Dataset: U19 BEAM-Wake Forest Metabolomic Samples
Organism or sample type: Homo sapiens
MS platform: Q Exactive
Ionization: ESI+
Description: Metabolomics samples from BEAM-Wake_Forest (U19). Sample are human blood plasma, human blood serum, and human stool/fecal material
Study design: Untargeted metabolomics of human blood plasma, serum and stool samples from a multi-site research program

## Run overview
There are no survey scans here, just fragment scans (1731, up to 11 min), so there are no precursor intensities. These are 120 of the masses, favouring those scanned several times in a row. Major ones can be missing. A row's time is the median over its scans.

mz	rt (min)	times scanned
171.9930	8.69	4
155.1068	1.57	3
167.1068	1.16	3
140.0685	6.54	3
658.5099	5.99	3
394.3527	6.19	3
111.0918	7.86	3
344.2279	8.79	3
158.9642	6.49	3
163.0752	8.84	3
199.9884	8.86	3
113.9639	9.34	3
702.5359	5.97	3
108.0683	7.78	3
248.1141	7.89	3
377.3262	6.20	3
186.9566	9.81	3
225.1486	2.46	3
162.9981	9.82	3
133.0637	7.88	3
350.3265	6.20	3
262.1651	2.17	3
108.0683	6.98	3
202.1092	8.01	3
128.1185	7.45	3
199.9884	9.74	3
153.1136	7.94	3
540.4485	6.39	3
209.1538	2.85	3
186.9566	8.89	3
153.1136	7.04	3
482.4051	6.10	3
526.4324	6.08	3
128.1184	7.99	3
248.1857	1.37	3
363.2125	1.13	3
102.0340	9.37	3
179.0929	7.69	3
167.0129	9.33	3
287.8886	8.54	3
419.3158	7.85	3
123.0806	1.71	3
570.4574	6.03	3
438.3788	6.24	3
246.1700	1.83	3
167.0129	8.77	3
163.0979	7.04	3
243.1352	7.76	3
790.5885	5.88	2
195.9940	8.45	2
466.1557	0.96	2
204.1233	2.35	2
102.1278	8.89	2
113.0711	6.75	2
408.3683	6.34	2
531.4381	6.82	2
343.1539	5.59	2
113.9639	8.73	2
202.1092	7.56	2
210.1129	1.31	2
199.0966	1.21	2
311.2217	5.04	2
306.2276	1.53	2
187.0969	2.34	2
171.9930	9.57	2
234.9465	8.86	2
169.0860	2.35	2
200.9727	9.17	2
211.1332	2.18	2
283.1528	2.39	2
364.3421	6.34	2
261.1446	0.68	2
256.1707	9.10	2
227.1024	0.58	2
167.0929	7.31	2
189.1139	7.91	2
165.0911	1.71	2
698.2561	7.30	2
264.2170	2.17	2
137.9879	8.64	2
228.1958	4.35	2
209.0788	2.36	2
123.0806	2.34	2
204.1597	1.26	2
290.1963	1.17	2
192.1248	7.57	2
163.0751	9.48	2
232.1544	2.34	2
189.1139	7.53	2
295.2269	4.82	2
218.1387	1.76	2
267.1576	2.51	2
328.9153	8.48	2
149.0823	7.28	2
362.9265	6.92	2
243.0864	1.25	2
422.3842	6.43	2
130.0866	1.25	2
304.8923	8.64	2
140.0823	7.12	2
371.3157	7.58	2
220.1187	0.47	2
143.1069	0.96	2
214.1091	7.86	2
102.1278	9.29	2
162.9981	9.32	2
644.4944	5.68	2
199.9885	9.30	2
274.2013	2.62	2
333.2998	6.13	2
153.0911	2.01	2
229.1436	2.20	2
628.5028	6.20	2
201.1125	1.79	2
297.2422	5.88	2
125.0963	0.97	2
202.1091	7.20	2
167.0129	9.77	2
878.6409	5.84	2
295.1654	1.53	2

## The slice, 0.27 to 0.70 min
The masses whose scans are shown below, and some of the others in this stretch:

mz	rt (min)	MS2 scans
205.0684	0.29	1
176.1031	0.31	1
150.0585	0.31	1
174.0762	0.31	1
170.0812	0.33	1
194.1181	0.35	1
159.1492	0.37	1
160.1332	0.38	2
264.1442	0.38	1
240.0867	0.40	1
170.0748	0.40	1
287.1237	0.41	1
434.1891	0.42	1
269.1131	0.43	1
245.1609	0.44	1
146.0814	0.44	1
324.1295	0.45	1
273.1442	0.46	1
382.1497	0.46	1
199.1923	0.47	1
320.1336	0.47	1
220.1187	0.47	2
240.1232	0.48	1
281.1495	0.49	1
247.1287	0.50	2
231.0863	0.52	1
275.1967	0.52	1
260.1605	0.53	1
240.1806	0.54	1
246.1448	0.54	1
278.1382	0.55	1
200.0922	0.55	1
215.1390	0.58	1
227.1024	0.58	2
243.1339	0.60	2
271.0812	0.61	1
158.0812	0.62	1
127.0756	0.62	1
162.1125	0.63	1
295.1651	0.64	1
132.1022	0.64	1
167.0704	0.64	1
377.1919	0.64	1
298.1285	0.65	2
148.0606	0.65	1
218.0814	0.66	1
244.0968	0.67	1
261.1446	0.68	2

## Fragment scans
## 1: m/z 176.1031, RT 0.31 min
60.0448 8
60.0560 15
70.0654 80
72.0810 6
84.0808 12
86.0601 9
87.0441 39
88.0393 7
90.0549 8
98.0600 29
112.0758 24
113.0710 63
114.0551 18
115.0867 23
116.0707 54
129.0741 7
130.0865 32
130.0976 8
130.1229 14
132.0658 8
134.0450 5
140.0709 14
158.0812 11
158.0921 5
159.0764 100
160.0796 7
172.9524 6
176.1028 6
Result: Level 3: C6H13N3O3 | [M+H]+ | Citrulline or isomer | NC(=O)NCCCC(N)C(=O)O. Class: Organic acids and derivatives / Carboxylic acids and derivatives.
Peak assignments: 70.0654: C4H8N+; 86.0601: C4H8NO+ (C2H6N2O2 lost); 113.0710: C5H9N2O+ (CH5NO2 lost); 114.0551: C5H8NO2+ (CH6N2O lost); 115.0867: C5H11N2O+ (CH3NO2 lost); 116.0707: C5H10NO2+ (CH4N2O lost); 130.0976: C5H12N3O+ (CH2O2 lost); 159.0764: C6H11N2O3+ (NH3 lost); 176.1028: precursor

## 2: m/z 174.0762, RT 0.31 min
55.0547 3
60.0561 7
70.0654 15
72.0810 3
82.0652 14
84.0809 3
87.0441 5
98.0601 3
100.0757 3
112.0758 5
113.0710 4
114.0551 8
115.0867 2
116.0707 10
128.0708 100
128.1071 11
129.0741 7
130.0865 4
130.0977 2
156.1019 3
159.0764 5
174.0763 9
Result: Likely formula C7H11NO4 ([M+H]+, ion C7H12NO4+).
Possible structures for C7H11NO4 [M+H]+ (probability): 2,6-Piperidinedicarboxylic acid, O=C(O)C1CCCC(C(=O)O)N1 14%; something else 86%
Peak assignments: 70.0654: C4H8N+; 82.0652: C5H8N+ (C2H4O4 lost); 87.0441: C4H7O2+ (C3H5NO2 lost); 112.0758: C6H10NO+ (CH2O3 lost); 114.0551: C5H8NO2+ (C2H4O2 lost); 116.0707: C5H10NO2+ (C2H2O2 lost); 128.0708: C6H10NO2+ (CH2O2 lost); 130.0865: C6H12NO2+ (CO2 lost); 174.0763: precursor

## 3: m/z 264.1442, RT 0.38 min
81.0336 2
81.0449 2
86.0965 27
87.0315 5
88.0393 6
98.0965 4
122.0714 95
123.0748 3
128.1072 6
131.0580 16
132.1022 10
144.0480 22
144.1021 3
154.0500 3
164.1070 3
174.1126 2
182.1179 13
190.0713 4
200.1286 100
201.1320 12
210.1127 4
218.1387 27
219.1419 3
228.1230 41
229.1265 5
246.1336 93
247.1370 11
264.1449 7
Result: Likely formula C11H21NO6 ([M+H]+, ion C11H22NO6+). Class: Carboxylic acids and derivatives.
Possible structures for C11H21NO6 [M+H]+ (probability): CC(C)CC(NCC(=O)C(O)C(O)CO)C(=O)O 19%; CC(C)CC(NCC1(O)OCC(O)C1O)C(=O)O (in silico) 6%; something else 75%
Peak assignments: 86.0965: C5H12N+; 88.0393: C3H6NO2+; 98.0965: C6H12N+; 128.1072: C7H14NO+; 132.1022: C6H14NO2+; 182.1179: C10H16NO2+; 200.1286: C10H18NO3+ (CH2O2 + H2O lost); 218.1387: C10H20NO4+ (CH2O2 lost); 228.1230: C11H18NO4+ (2 H2O lost); 246.1336: C11H20NO5+ (H2O lost); 264.1449: precursor

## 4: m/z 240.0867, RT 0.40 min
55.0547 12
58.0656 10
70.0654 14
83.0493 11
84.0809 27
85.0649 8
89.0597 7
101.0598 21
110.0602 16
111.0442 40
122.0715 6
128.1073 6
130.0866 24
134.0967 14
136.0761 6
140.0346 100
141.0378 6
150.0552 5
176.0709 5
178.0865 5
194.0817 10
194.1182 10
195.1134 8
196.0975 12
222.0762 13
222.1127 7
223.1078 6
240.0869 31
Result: Likely formula C11H13NO5 ([M+H]+, ion C11H14NO5+).
Peak assignments: 55.0547: C4H7+; 58.0656: C3H8N+; 70.0654: C4H8N+; 83.0493: C5H7O+; 84.0809: C5H10N+; 85.0649: C5H9O+; 89.0597: C4H9O2+; 101.0598: C5H9O2+; 110.0602: C6H8NO+; 111.0442: C6H7O2+; 134.0967: C9H12N+; 136.0761: C8H10NO+; 140.0346: C6H6NO3+; 150.0552: C8H8NO2+ (C3H6O3 lost); 176.0709: C10H10NO2+ (CH2O2 + H2O lost); 178.0865: C10H12NO2+ (CH2O3 lost); 194.0817: C10H12NO3+ (CH2O2 lost); 196.0975: C10H14NO3+ (CO2 lost); 222.0762: C11H12NO4+ (H2O lost); 240.0869: precursor

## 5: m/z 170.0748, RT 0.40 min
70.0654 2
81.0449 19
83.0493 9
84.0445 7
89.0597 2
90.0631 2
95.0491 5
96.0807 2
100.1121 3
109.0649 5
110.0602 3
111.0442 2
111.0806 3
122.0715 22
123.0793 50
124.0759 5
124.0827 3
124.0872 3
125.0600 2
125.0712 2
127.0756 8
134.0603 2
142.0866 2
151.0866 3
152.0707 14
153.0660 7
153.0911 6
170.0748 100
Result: [M+H]+ of C7H11N3S, probably 2-methyl-5-(methylsulfanylmethyl)pyrimidin-4-amine, CSCc1cnc(C)nc1N.
Possible structures for C7H11N3S [M+H]+ (probability): 2-methyl-5-(methylsulfanylmethyl)pyrimidin-4-amine, CSCc1cnc(C)nc1N 70%; something else 30%
Peak assignments: 70.0654: C4H8N+; 81.0449: C4H5N2+ (C3H7NS lost); 122.0715: C6H8N3+ (CH4S lost); 123.0793: C6H9N3+•; 124.0872: C6H10N3+ (CH2S lost); 170.0748: precursor

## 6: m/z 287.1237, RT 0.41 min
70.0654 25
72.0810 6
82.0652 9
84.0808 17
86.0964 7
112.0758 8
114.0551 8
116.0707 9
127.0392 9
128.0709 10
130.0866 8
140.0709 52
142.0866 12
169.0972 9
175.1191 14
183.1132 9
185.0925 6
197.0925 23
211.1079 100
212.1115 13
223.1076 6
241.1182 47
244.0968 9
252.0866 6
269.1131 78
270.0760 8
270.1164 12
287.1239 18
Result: Likely formula C12H18N2O6 ([M+H]+, ion C12H19N2O6+).
Peak assignments: 70.0654: C4H8N+; 72.0810: C4H10N+; 82.0652: C5H8N+; 84.0808: C5H10N+; 86.0964: C5H12N+; 112.0758: C6H10NO+; 114.0551: C5H8NO2+; 116.0707: C5H10NO2+; 127.0392: C6H7O3+; 128.0709: C6H10NO2+; 130.0866: C6H12NO2+; 140.0709: C7H10NO2+; 142.0866: C7H12NO2+; 169.0972: C8H13N2O2+; 183.1132: C9H15N2O2+; 185.0925: C8H13N2O3+; 197.0925: C9H13N2O3+ (C3H6O3 lost); 211.1079: C10H15N2O3+ (C2H4O3 lost); 223.1076: C11H15N2O3+ (CH2O2 + H2O lost); 241.1182: C11H17N2O4+ (CH2O2 lost); 252.0866: C12H14NO5+ (H2O + NH3 lost); 269.1131: C12H17N2O5+ (H2O lost); 287.1239: precursor

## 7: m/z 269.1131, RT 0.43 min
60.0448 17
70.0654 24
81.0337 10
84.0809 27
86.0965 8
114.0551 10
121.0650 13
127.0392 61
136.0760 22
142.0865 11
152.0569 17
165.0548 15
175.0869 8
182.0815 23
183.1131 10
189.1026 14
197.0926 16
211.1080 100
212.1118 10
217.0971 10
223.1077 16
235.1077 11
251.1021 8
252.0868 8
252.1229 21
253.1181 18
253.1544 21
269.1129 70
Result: Elutes with scan 6, and together they fit one molecule, C12H18N2O6, as [M+H]+ there and [M+H-H2O]+ here. So this ion is probably C12H17N2O5+.
Peak assignments: 60.0448: C2H6NO+; 70.0654: C4H8N+; 81.0337: C5H5O+; 84.0809: C5H10N+; 86.0965: C5H12N+; 114.0551: C5H8NO2+; 121.0650: C8H9O+; 127.0392: C6H7O3+; 136.0760: C8H10NO+; 142.0865: C7H12NO2+; 165.0548: C9H9O3+; 175.0869: C10H11N2O+ (C2H6O4 lost); 182.0815: C9H12NO3+ (C3H5NO2 lost); 183.1131: C9H15N2O2+ (C3H2O3 lost); 189.1026: C11H13N2O+ (CH4O4 lost); 197.0926: C9H13N2O3+ (C3H4O2 lost); 211.1080: C10H15N2O3+ (C2H2O2 lost); 223.1077: C11H15N2O3+ (CH2O2 lost); 251.1021: C12H15N2O4+ (H2O lost); 252.0868: C12H14NO5+ (NH3 lost); 269.1129: precursor

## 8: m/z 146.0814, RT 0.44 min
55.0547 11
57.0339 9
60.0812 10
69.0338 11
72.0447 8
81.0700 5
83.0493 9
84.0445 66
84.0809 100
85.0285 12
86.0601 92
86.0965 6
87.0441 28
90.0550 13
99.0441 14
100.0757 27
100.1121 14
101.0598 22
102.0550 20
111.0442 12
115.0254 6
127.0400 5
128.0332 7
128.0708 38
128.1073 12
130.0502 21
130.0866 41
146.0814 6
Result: Likely formula C6H11NO3 ([M+H]+, ion C6H12NO3+).
Peak assignments: 55.0547: C4H7+ (C2H5NO3 lost); 57.0339: C3H5O+ (C3H7NO2 lost); 60.0812: C3H10N+ (C3H2O3 lost); 69.0338: C4H5O+ (C2H7NO2 lost); 72.0447: C3H6NO+ (C3H6O2 lost); 83.0493: C5H7O+ (CH5NO2 lost); 84.0445: C4H6NO+ (C2H6O2 lost); 84.0809: C5H10N+ (CH2O3 lost); 85.0285: C4H5O2+ (C2H7NO lost); 86.0601: C4H8NO+ (C2H4O2 lost); 87.0441: C4H7O2+ (C2H5NO lost); 90.0550: C3H8NO2+ (C3H4O lost); 99.0441: C5H7O2+ (CH5NO lost); 100.0757: C5H10NO+ (CH2O2 lost); 101.0598: C5H9O2+ (CH3NO lost); 102.0550: C4H8NO2+ (C2H4O lost); 111.0442: C6H7O2+ (H2O + NH3 lost); 128.0708: C6H10NO2+ (H2O lost); 130.0502: C5H8NO3+ (CH4 lost); 146.0814: precursor

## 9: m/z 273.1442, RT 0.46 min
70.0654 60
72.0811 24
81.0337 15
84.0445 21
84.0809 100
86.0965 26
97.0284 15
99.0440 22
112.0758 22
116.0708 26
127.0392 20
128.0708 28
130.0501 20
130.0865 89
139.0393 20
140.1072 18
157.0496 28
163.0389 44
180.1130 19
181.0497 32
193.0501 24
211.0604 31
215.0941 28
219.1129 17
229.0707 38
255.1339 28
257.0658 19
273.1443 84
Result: Likely formula C12H20N2O5 ([M+H]+, ion C12H21N2O5+).
Peak assignments: 70.0654: C4H8N+; 72.0811: C4H10N+; 81.0337: C5H5O+; 84.0445: C4H6NO+; 84.0809: C5H10N+; 86.0965: C5H12N+; 97.0284: C5H5O2+; 99.0440: C5H7O2+; 112.0758: C6H10NO+; 116.0708: C5H10NO2+; 127.0392: C6H7O3+; 128.0708: C6H10NO2+; 130.0501: C5H8NO3+; 130.0865: C6H12NO2+; 139.0393: C7H7O3+; 140.1072: C8H14NO+; 157.0496: C7H9O4+; 163.0389: C9H7O3+; 181.0497: C9H9O4+; 219.1129: C12H15N2O2+ (3 H2O lost); 255.1339: C12H19N2O4+ (H2O lost); 273.1443: precursor

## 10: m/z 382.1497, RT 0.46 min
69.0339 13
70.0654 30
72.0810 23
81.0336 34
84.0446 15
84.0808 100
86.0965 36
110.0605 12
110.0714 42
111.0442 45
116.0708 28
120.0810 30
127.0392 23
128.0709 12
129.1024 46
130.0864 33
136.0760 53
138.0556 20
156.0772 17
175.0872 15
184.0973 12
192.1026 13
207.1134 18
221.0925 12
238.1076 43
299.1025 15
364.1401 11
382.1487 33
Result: Best ion formula, uncertain: C18H24NO8+.
Peak assignments: 69.0339: C4H5O+; 70.0654: C4H8N+; 72.0810: C4H10N+; 81.0336: C5H5O+; 84.0446: C4H6NO+; 84.0808: C5H10N+; 86.0965: C5H12N+; 110.0605: C6H8NO+; 111.0442: C6H7O2+; 116.0708: C5H10NO2+; 120.0810: C8H10N+; 127.0392: C6H7O3+; 128.0709: C6H10NO2+; 130.0864: C6H12NO2+; 136.0760: C8H10NO+; 138.0556: C7H8NO2+; 184.0973: C9H14NO3+; 192.1026: C11H14NO2+; 238.1076: C12H16NO4+; 364.1401: C18H22NO7+ (H2O lost); 382.1487: precursor

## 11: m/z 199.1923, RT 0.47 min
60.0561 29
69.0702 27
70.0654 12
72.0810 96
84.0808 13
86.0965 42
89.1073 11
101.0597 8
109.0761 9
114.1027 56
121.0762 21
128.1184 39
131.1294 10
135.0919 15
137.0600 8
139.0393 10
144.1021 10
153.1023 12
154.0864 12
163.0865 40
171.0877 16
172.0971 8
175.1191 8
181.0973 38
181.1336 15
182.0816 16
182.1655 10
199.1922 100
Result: Likely formula C10H22N4 ([M+H]+, ion C10H23N4+). Class: Organonitrogen compounds.
Possible structures for C10H22N4 [M+H]+ (probability): 1-(4-aminobutyl)-2-(3-methylbut-2-enyl)guanidine, CC(C)=CCNC(=N)NCCCCN 48%; something else 52%
Peak assignments: 69.0702: C5H9+; 70.0654: C4H8N+; 72.0810: C4H10N+; 84.0808: C5H10N+; 86.0965: C5H12N+; 89.1073: C4H13N2+; 109.0761: C6H9N2+; 114.1027: C5H12N3+ (C5H11N lost); 128.1184: C6H14N3+ (C4H9N lost); 131.1294: C5H15N4+ (C5H8 lost); 182.1655: C10H20N3+ (NH3 lost); 199.1922: precursor

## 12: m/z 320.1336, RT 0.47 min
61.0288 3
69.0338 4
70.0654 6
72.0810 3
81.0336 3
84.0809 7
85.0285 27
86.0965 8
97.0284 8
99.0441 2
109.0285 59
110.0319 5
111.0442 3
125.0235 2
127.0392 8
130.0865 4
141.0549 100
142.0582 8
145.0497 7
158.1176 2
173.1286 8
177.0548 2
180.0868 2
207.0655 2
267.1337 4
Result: Likely formula C13H18O8 ([M+NH4]+, ion C13H22NO8+). Class: Organooxygen compounds.
Possible structures for C13H18O8 [M+NH4]+ (probability): Methoxybenzenediol + O-Hex, COc1cc(O)ccc1OC1OC(CO)C(O)C(O)C1O 26%; COc1cc(O)cc(OC2OC(CO)C(O)C(O)C2O)c1 13%; Tachioside, COc1cc(OC2OC(CO)C(O)C(O)C2O)ccc1O 12%; COc1ccc(O)c(OC2OC(CO)C(O)C(O)C2O)c1 7%; COc1c(O)cccc1OC1OC(CO)C(O)C(O)C1O 6%; something else 36%
Peak assignments: 69.0338: C4H5O+; 85.0285: C4H5O2+; 97.0284: C5H5O2+; 109.0285: C6H5O2+; 127.0392: C6H7O3+; 141.0549: C7H9O3+; 145.0497: C6H9O4+

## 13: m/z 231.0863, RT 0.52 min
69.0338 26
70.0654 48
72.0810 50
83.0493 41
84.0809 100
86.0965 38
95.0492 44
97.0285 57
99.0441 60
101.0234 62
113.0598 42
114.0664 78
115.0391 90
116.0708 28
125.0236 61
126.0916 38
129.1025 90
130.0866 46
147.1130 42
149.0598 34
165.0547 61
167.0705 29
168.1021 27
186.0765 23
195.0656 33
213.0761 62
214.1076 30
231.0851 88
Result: Neutral losses: H2O to 213.0761, 2 H2O to 195.0656, CH2O2 + H2O to 167.0705, C5H8O4 to 99.0441. Small ions: 168.1021 C9H14NO2+, 167.0705 C9H11O3+, 126.0916 C7H12NO+, 125.0236 C6H5O3+, 115.0391 C5H7O3+, 114.0664 C4H8N3O+, 113.0598 C6H9O2+, 101.0234 C4H5O3+, 99.0441 C5H7O2+, 97.0285 C5H5O2+, 95.0492 C6H7O+, 84.0809 C5H10N+, 83.0493 C5H7O+, 72.0810 C4H10N+, 70.0654 C4H8N+, 69.0338 C4H5O+. Often a marker: 84.0809 (lysine or pipecolate immonium), 70.0654 (proline immonium); isomers are possible. No confident formula. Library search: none.

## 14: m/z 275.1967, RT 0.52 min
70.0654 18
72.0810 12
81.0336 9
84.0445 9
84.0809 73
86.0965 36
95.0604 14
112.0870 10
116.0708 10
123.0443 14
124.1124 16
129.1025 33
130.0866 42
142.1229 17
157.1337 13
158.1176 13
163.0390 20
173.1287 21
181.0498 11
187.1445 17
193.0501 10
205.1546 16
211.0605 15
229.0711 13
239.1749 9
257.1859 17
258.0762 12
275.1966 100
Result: Likely formula C13H26N2O4 ([M+H]+, ion C13H27N2O4+). Class: Carboxylic acids and derivatives.
Peak assignments: 70.0654: C4H8N+; 72.0810: C4H10N+; 81.0336: C5H5O+; 84.0445: C4H6NO+; 84.0809: C5H10N+; 86.0965: C5H12N+; 95.0604: C5H7N2+; 116.0708: C5H10NO2+; 123.0443: C7H7O2+; 124.1124: C8H14N+; 129.1025: C6H13N2O+; 130.0866: C6H12NO2+; 142.1229: C8H16NO+; 157.1337: C8H17N2O+; 158.1176: C8H16NO2+; 173.1287: C8H17N2O2+; 187.1445: C9H19N2O2+ (C4H8O2 lost); 205.1546: C9H21N2O3+ (C4H6O lost); 239.1749: C13H23N2O2+ (2 H2O lost); 257.1859: C13H25N2O3+ (H2O lost); 275.1966: precursor

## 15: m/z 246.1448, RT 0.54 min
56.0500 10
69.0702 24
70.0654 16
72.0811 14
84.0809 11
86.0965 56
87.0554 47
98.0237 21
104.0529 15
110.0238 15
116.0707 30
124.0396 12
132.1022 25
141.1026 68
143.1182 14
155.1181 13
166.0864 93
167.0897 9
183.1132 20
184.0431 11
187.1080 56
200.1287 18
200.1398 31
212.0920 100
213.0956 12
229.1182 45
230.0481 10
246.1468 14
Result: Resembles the [M+H]+ spectrum of aspartylleucine (CC(C)CC(NC(=O)C(N)CC(=O)O)C(=O)O, m/z 247.1288); the precursor differs by +HN -O. (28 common, 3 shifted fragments) Formula C10H19N3O4, [M+H]+. The formula is firmer than the structure.
Peak assignments: 56.0500: C3H6N+; 69.0702: C5H9+; 70.0654: C4H8N+; 72.0811: C4H10N+; 84.0809: C5H10N+; 86.0965: C5H12N+; 87.0554: C3H7N2O+; 98.0237: C4H4NO2+; 110.0238: C5H4NO2+; 116.0707: C5H10NO2+; 124.0396: C6H6NO2+; 132.1022: C6H14NO2+; 141.1026: C7H13N2O+; 143.1182: C7H15N2O+; 155.1181: C8H15N2O+ (C2H5NO3 lost); 166.0864: C9H12NO2+; 183.1132: C9H15N2O2+ (CH5NO2 lost); 187.1080: C8H15N2O3+ (C2H5NO lost); 200.1398: C9H18N3O2+ (CH2O2 lost); 229.1182: C10H17N2O4+ (NH3 lost); 246.1468: precursor

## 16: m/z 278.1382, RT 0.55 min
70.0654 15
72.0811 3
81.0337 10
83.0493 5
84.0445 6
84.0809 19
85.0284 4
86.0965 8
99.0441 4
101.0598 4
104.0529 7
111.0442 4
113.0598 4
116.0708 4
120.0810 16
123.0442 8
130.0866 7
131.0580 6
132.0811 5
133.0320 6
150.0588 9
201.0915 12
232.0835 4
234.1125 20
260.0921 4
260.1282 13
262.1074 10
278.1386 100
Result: Best ion formula, uncertain: C15H20NO4+.
Peak assignments: 70.0654: C4H8N+; 72.0811: C4H10N+; 81.0337: C5H5O+; 83.0493: C5H7O+; 84.0445: C4H6NO+; 84.0809: C5H10N+; 85.0284: C4H5O2+; 86.0965: C5H12N+; 99.0441: C5H7O2+; 101.0598: C5H9O2+; 111.0442: C6H7O2+; 113.0598: C6H9O2+; 116.0708: C5H10NO2+; 120.0810: C8H10N+; 123.0442: C7H7O2+; 130.0866: C6H12NO2+; 132.0811: C9H10N+; 201.0915: C13H13O2+ (C2H7NO2 lost); 234.1125: C13H16NO3+ (C2H4O lost); 260.1282: C15H18NO3+ (H2O lost); 262.1074: C14H16NO4+ (CH4 lost); 278.1386: precursor

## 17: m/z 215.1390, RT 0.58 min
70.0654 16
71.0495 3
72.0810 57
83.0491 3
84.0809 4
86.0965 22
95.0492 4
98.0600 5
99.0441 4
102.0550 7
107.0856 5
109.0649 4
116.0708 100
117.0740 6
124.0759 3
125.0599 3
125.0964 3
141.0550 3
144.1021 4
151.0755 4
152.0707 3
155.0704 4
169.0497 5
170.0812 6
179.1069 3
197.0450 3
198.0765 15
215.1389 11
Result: The ion is C10H19N2O3+. Class: Carboxylic acids and derivatives.
Peak assignments: 70.0654: C4H8N+; 72.0810: C4H10N+; 86.0965: C5H12N+; 98.0600: C5H8NO+; 99.0441: C5H7O2+; 102.0550: C4H8NO2+; 107.0856: C8H11+; 116.0708: C5H10NO2+ (C5H9NO lost); 170.0812: C8H12NO3+ (C2H7N lost); 215.1389: precursor

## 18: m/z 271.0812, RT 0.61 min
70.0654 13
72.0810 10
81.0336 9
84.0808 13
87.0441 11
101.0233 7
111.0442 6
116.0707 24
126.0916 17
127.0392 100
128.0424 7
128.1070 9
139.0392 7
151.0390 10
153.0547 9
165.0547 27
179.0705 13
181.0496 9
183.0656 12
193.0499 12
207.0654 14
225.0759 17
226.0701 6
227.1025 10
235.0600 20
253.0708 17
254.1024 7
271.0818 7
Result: Formula only (level 4): C12H14O7, [M+H]+.
Peak assignments: 81.0336: C5H5O+; 87.0441: C4H7O2+; 101.0233: C4H5O3+; 111.0442: C6H7O2+; 127.0392: C6H7O3+; 139.0392: C7H7O3+; 151.0390: C8H7O3+; 153.0547: C8H9O3+; 165.0547: C9H9O3+; 179.0705: C10H11O3+ (C2H4O4 lost); 181.0496: C9H9O4+ (C3H6O3 lost); 183.0656: C9H11O4+ (C3H4O3 lost); 193.0499: C10H9O4+ (C2H6O3 lost); 207.0654: C11H11O4+ (CH2O2 + H2O lost); 225.0759: C11H13O5+ (CH2O2 lost); 235.0600: C12H11O5+ (2 H2O lost); 253.0708: C12H13O6+ (H2O lost); 271.0818: precursor

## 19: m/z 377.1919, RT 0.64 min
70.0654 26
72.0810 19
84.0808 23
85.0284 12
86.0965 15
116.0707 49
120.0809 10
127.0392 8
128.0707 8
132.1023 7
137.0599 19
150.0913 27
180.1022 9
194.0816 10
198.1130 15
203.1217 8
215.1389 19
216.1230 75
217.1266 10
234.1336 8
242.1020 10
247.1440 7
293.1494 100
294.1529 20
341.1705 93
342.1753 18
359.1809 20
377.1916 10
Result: Likely formula C16H28N2O8 ([M+H]+, ion C16H29N2O8+). Class: Carboxylic acids and derivatives.
Possible structures for C16H28N2O8 [M+H]+ (probability): CC(C)C(NCC(=O)C(O)C(O)C(O)CO)C(=O)N1CCCC1C(=O)O (in silico) 9%; CC(C)C(NCC1(O)OC(CO)C(O)C1O)C(=O)N1CCCC1C(=O)O (in silico) 5%; something else 86%
Peak assignments: 70.0654: C4H8N+; 72.0810: C4H10N+; 84.0808: C5H10N+; 85.0284: C4H5O2+; 86.0965: C5H12N+; 116.0707: C5H10NO2+; 120.0809: C8H10N+; 127.0392: C6H7O3+; 128.0707: C6H10NO2+; 132.1023: C6H14NO2+; 137.0599: C8H9O2+; 150.0913: C9H12NO+; 180.1022: C10H14NO2+; 194.0816: C10H12NO3+; 198.1130: C10H16NO3+; 215.1389: C10H19N2O3+; 216.1230: C10H18NO4+; 234.1336: C10H20NO5+; 242.1020: C11H16NO5+; 247.1440: C14H19N2O2+; 293.1494: C15H21N2O4+; 341.1705: C16H25N2O6+ (2 H2O lost); 359.1809: C16H27N2O7+ (H2O lost); 377.1916: precursor

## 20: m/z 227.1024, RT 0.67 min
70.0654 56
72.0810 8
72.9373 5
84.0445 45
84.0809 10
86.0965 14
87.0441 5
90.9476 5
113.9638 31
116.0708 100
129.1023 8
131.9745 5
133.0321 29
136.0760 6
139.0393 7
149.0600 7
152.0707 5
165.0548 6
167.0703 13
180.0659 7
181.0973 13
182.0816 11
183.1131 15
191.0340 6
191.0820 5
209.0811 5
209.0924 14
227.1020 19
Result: Likely formula C10H14N2O4 ([M+H]+, ion C10H15N2O4+).
Possible structures for C10H14N2O4 [M+H]+ (probability): PyroGlu-Pro, O=C1CCC(C(=O)N2CCCC2C(=O)O)N1 19%; O=C(O)C1CCC(=O)N1C(=O)C1CCCN1 6%; something else 75%
Peak assignments: 70.0654: C4H8N+; 72.0810: C4H10N+; 84.0445: C4H6NO+; 84.0809: C5H10N+; 86.0965: C5H12N+; 87.0441: C4H7O2+; 116.0708: C5H10NO2+; 129.1023: C6H13N2O+ (C4H2O3 lost); 136.0760: C8H10NO+ (C2H5NO3 lost); 139.0393: C7H7O3+ (C3H8N2O lost); 149.0600: C9H9O2+ (CH6N2O2 lost); 152.0707: C8H10NO2+ (C2H5NO2 lost); 165.0548: C9H9O3+ (CH6N2O lost); 167.0703: C9H11O3+ (CH4N2O lost); 180.0659: C9H10NO3+ (CH5NO lost); 181.0973: C9H13N2O2+ (CH2O2 lost); 182.0816: C9H12NO3+ (CH3NO lost); 183.1131: C9H15N2O2+ (CO2 lost); 191.0820: C10H11N2O2+ (2 H2O lost); 209.0924: C10H13N2O3+ (H2O lost); 227.1020: precursor

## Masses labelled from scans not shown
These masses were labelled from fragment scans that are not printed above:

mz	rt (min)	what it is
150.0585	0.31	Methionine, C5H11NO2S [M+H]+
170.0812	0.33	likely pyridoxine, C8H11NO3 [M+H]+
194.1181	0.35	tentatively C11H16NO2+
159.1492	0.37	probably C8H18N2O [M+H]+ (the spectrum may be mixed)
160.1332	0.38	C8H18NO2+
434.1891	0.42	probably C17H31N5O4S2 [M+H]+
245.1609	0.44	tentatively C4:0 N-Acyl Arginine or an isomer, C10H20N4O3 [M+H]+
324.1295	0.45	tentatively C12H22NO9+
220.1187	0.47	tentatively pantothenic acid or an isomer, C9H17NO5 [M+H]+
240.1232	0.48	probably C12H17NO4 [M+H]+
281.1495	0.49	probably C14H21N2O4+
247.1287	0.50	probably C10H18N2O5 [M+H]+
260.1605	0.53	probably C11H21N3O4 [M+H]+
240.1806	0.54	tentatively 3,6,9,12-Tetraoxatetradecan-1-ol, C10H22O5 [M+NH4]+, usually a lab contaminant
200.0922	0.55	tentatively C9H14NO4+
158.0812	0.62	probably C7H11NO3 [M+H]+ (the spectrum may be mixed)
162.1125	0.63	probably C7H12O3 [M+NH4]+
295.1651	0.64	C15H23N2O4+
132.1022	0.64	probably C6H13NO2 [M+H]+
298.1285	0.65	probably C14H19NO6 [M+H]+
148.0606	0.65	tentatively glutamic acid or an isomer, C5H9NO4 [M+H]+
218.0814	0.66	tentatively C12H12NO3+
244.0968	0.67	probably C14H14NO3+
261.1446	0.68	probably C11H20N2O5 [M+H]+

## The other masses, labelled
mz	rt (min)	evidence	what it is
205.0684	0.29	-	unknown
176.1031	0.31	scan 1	tentatively Citrulline or an isomer, C6H13N3O3 [M+H]+
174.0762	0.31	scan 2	probably C7H11NO4 [M+H]+
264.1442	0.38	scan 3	probably C11H21NO6 [M+H]+
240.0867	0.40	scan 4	probably C11H13NO5 [M+H]+
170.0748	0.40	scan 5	likely 2-methyl-5-(methylsulfanylmethyl)pyrimidin-4-amine, C7H11N3S [M+H]+
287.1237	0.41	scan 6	probably C12H18N2O6 [M+H]+
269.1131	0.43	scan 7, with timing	probably [M+H-H2O]+ of the molecule that gives 287.1237 (C12H18N2O6)
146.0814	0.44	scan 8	probably C6H11NO3 [M+H]+
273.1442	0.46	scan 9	probably C12H20N2O5 [M+H]+
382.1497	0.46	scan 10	tentatively C18H24NO8+
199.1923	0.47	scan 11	probably C10H22N4 [M+H]+
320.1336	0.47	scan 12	probably C13H18O8 [M+NH4]+
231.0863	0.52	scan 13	unknown
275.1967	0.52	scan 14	probably C13H26N2O4 [M+H]+
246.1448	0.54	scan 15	probably C10H19N3O4 [M+H]+
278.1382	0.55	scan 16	tentatively C15H20NO4+
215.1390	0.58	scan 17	C10H19N2O3+
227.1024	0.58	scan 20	probably C10H14N2O4 [M+H]+
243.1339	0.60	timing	probably [M+H-NH3]+ of the molecule that gives 260.1605 (C11H21N3O4)
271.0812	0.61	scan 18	probably C12H14O7 [M+H]+
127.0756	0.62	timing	probably [M+H-H2O]+ of the molecule that gives 162.1125 (C7H12O3)
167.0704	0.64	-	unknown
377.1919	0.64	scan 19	probably C16H28N2O8 [M+H]+

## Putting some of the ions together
- At 0.41 min, 2 masses probably come from one molecule, C12H18N2O6: 287.1237 [M+H]+ and 269.1131 [M+H-H2O]+.
- At 0.53 min, 2 masses probably come from one molecule, C11H21N3O4: 260.1605 [M+H]+ and 243.1339 [M+H-NH3]+.
- At 0.63 min, 2 masses probably come from one molecule, C7H12O3: 162.1125 [M+NH4]+ and 127.0756 [M+H-H2O]+.